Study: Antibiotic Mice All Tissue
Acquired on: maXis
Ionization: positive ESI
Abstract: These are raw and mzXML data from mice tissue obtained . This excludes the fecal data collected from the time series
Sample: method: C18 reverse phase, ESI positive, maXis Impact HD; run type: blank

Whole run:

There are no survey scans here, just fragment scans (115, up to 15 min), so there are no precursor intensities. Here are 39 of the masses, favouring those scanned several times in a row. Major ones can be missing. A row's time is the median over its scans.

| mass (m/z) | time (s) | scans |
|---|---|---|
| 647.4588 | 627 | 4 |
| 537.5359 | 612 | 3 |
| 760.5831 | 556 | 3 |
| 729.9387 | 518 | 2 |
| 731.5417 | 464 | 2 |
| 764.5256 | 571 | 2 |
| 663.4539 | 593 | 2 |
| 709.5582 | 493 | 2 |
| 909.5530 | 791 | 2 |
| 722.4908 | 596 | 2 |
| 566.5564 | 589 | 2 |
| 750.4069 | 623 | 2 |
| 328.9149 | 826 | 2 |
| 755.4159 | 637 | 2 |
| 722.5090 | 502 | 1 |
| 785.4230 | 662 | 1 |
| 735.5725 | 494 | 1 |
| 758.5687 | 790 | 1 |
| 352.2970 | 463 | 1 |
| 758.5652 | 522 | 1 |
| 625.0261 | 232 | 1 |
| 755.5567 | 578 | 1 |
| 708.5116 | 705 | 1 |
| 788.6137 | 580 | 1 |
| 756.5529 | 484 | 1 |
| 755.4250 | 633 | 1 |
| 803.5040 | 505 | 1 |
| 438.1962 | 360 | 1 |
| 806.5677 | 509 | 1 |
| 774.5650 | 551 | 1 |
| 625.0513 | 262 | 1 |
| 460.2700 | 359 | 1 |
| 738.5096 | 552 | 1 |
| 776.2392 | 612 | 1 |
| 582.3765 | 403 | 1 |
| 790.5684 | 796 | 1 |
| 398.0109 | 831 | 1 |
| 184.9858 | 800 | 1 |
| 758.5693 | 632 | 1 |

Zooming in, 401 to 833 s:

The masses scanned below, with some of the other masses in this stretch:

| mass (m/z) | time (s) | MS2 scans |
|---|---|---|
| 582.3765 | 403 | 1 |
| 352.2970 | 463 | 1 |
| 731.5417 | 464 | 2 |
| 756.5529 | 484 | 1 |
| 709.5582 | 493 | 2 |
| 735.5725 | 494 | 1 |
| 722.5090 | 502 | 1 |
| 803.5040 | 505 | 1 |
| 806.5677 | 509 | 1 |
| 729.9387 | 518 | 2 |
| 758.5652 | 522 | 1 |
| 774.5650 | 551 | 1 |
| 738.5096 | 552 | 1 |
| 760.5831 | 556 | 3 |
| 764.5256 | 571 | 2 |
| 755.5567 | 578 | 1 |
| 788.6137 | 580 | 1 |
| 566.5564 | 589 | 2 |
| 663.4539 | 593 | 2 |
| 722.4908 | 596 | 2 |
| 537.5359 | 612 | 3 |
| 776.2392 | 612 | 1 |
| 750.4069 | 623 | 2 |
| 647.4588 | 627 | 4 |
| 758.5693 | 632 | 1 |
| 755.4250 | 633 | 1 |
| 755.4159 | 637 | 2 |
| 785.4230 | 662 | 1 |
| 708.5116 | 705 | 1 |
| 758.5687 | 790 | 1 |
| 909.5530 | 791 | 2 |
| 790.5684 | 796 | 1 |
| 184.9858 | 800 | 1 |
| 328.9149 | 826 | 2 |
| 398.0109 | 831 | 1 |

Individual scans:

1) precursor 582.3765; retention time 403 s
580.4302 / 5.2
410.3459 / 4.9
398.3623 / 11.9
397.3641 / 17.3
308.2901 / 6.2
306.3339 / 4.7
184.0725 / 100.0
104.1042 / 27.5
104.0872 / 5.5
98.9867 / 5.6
Assigned ions: 398.3623 C24H48NO3+, 397.3641 C25H49O3+. A weak lead: PS O-22:0, C28H56NO9P, [M+H]+. (p = 0.63)

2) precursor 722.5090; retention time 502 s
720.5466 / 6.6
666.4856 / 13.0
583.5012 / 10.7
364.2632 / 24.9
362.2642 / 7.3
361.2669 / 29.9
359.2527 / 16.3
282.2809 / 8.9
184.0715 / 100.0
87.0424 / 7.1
Tentative composition C41H73NO7P+. (p = 0.84) Likely class: Glycerophospholipids.

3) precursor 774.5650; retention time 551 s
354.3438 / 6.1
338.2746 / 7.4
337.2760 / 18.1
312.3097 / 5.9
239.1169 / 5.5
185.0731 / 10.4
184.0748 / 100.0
Tentative composition C42H81NO9P+. A better scan would help confirm this. (p = 0.76)

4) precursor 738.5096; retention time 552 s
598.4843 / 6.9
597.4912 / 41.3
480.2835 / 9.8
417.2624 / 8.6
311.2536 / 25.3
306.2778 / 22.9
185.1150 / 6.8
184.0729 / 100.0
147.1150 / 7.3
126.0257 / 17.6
Losses from the precursor: C2H8NO4P to 597.4912. Fragments: 598.4843 C38H64NO4+, 306.2778 C20H36NO+. Tentative composition C41H73NO8P+. (p = 0.83)

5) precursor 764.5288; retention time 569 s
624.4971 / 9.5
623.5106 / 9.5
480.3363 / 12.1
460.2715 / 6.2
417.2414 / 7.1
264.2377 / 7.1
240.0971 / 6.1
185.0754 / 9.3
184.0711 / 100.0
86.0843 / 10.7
Composition C43H75NO8P+; not identified further.

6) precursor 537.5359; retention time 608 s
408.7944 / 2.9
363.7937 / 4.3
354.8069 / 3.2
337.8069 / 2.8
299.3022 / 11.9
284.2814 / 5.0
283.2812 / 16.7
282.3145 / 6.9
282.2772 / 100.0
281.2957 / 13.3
Peaks explained: 282.3145 C19H40N+, 282.2772 C18H36NO+, 281.2957 C18H37N2+. [M+H]+ of C34H68N2O2; a weak lead is N-[2-(hexadecanoylamino)ethyl]hexadecanamide, CCCCCCCCCCCCCCCC(=O)NCCNC(=O)CCCCCCCCCCCCCCC or something close to it. (p = 0.66) Likely class: Fatty Acyls.

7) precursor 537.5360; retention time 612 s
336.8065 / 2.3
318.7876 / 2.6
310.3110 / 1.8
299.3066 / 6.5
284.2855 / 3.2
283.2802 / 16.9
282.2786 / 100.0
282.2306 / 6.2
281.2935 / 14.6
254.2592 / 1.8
Fragment formulas: 299.3066 C18H39N2O+, 282.2786 C18H36NO+, 281.2935 C18H37N2+. [M+H]+ of C34H68N2O2; a weak lead is N-[2-(hexadecanoylamino)ethyl]hexadecanamide, CCCCCCCCCCCCCCCC(=O)NCCNC(=O)CCCCCCCCCCCCCCC or something close to it. (p = 0.67) Likely class: Fatty Acyls.

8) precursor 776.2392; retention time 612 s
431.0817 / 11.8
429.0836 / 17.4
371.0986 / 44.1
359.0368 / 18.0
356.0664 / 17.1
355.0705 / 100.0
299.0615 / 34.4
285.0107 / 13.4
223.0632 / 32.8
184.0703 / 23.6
Likely siloxane background ion. A better scan would help confirm this. (p = 0.92)

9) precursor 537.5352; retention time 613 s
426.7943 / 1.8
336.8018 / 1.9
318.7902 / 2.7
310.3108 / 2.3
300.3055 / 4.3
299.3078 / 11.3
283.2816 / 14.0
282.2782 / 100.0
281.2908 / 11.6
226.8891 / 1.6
Ion C34H69N2O2+, likely [M+H]+ of C34H68N2O2; structure open. A better scan would help confirm this. (p = 0.93).
Possible structures for C34H68N2O2 [M+H]+ (probability): N-[2-(hexadecanoylamino)ethyl]hexadecanamide, CCCCCCCCCCCCCCCC(=O)NCCNC(=O)CCCCCCCCCCCCCCC 0.45 | none of these 0.55

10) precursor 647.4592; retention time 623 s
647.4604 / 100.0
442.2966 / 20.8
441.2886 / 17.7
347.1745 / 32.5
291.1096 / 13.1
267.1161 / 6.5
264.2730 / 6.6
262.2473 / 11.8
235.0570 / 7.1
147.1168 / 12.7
Composition C42H64O3P+; not identified further. A better scan would help confirm this.

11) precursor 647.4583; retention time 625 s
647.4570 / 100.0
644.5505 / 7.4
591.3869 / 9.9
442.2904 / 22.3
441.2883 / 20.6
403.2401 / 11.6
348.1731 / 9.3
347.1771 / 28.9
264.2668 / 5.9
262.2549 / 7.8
Composition C42H64O3P+; not identified further. A better scan would help confirm this.

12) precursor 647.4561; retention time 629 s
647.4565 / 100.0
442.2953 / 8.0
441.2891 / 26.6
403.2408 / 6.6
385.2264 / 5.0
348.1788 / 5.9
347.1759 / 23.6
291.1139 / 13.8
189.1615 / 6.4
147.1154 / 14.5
Fragment formulas: 347.1759 C20H28O3P+, 147.1154 C11H15+. [M+H]+ of C42H63O3P; best candidate, uncertain: Irgafos 168, CC(C)(C)c1ccc(OP(Oc2ccc(C(C)(C)C)cc2C(C)(C)C)Oc2ccc(C(C)(C)C)cc2C(C)(C)C)c(C(C)(C)C)c1. (p = 0.59).
Possible structures for C42H63O3P [M+H]+ (probability): Irgafos 168, CC(C)(C)c1ccc(OP(Oc2ccc(C(C)(C)C)cc2C(C)(C)C)Oc2ccc(C(C)(C)C)cc2C(C)(C)C)c(C(C)(C)C)c1 0.59 | tris(3,5-ditert-butylphenyl) phosphite, CC(C)(C)c1cc(OP(Oc2cc(C(C)(C)C)cc(C(C)(C)C)c2)Oc2cc(C(C)(C)C)cc(C(C)(C)C)c2)cc(C(C)(C)C)c1 0.04 | none of these 0.37

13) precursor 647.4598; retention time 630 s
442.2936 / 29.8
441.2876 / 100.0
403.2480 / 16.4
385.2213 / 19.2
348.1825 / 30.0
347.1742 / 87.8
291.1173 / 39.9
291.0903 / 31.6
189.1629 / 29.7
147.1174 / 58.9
Peaks explained: 347.1742 C20H28O3P+, 291.1173 C23H15+, 147.1174 C11H15+. [M+H]+ of C42H63O3P; a weak lead is Irgafos 168, CC(C)(C)c1ccc(OP(Oc2ccc(C(C)(C)C)cc2C(C)(C)C)Oc2ccc(C(C)(C)C)cc2C(C)(C)C)c(C(C)(C)C)c1 or something close to it. (p = 0.58).
Possible structures for C42H63O3P [M+H]+ (probability): Irgafos 168, CC(C)(C)c1ccc(OP(Oc2ccc(C(C)(C)C)cc2C(C)(C)C)Oc2ccc(C(C)(C)C)cc2C(C)(C)C)c(C(C)(C)C)c1 0.44 | tris(2,6-ditert-butylphenyl) phosphite, CC(C)(C)c1cccc(C(C)(C)C)c1OP(Oc1c(C(C)(C)C)cccc1C(C)(C)C)Oc1c(C(C)(C)C)cccc1C(C)(C)C 0.08 | none of these 0.48

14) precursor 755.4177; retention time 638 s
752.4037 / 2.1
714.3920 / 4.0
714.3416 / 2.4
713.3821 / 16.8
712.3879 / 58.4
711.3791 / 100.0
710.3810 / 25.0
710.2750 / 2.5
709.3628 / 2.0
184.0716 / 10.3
Formula: undetermined. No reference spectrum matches.

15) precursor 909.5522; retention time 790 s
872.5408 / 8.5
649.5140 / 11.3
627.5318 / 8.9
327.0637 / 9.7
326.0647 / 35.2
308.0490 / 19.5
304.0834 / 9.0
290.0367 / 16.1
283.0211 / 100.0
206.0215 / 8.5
Probably PI 38:4, C47H83O13P, as [M+Na]+. A better scan would help confirm this. (p = 0.77)

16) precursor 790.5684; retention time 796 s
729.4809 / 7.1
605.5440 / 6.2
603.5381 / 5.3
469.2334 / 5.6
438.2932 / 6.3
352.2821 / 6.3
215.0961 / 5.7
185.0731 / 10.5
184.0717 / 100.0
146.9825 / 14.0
Assigned ions: 469.2334 C24H38O7P+, 352.2821 C21H38NO3+. A weak lead: PC O-38:6;O, C46H82NO8P, [M+H-H2O]+. (p = 0.68)

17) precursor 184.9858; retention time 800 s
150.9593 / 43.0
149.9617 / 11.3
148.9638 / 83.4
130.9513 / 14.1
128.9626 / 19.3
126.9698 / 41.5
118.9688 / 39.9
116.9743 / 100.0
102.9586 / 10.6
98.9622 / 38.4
Likely inorganic or metal-containing ion. (p = 0.80)

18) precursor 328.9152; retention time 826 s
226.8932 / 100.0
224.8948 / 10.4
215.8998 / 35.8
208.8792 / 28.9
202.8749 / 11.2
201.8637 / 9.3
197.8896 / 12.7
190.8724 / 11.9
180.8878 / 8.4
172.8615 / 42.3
Likely inorganic or metal-containing ion. (p = 0.80)

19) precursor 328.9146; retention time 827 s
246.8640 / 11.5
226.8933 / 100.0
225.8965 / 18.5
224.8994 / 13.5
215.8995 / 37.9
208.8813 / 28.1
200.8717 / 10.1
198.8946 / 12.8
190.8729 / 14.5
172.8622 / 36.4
Likely inorganic or metal-containing ion. (p = 0.80)

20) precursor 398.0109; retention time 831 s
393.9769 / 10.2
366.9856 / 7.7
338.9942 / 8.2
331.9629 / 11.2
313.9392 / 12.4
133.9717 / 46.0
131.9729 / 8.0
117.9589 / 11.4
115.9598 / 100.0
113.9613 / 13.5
Likely inorganic or metal-containing ion. A better scan would help confirm this. (p = 0.75)

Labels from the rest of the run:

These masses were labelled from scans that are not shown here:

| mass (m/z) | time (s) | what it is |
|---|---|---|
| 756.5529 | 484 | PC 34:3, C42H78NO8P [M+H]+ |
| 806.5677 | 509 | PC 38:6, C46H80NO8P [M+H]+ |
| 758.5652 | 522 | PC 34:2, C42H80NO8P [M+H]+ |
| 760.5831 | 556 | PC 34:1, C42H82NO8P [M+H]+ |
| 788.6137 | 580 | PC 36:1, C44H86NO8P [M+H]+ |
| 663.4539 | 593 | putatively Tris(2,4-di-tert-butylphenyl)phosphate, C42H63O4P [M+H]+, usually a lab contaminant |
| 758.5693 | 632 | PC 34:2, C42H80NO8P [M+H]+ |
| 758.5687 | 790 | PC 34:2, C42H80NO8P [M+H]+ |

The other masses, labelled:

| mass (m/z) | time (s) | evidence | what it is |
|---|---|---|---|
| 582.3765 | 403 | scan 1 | tentatively PS O-22:0, C28H56NO9P [M+H]+ |
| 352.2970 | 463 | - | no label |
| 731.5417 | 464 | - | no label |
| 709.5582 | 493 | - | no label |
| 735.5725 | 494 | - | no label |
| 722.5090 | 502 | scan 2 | tentatively C41H73NO7P+ |
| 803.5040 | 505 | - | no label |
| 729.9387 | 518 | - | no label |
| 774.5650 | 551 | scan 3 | tentatively C42H81NO9P+ |
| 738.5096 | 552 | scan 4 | tentatively C41H73NO8P+ |
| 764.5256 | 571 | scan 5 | probably C43H75NO8P+ |
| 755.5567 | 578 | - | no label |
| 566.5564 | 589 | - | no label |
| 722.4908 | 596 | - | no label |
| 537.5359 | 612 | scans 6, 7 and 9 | tentatively N-[2-(hexadecanoylamino)ethyl]hexadecanamide or an isomer, C34H68N2O2 [M+H]+, usually a lab contaminant |
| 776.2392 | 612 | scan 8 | probably a siloxane background ion |
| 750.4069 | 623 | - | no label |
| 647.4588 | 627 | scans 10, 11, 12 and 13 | tentatively Irgafos 168, C42H63O3P [M+H]+, usually a lab contaminant |
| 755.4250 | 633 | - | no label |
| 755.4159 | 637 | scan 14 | no label |
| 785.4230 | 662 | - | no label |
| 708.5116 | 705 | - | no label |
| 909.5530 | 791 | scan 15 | likely PI 38:4, C47H83O13P [M+Na]+ |
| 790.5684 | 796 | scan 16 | tentatively PC O-38:6;O, C46H82NO8P [M+H-H2O]+ |
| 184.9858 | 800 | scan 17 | probably an inorganic or metal-containing ion |
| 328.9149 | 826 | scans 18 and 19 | probably an inorganic or metal-containing ion |
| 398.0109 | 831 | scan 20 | probably an inorganic or metal-containing ion |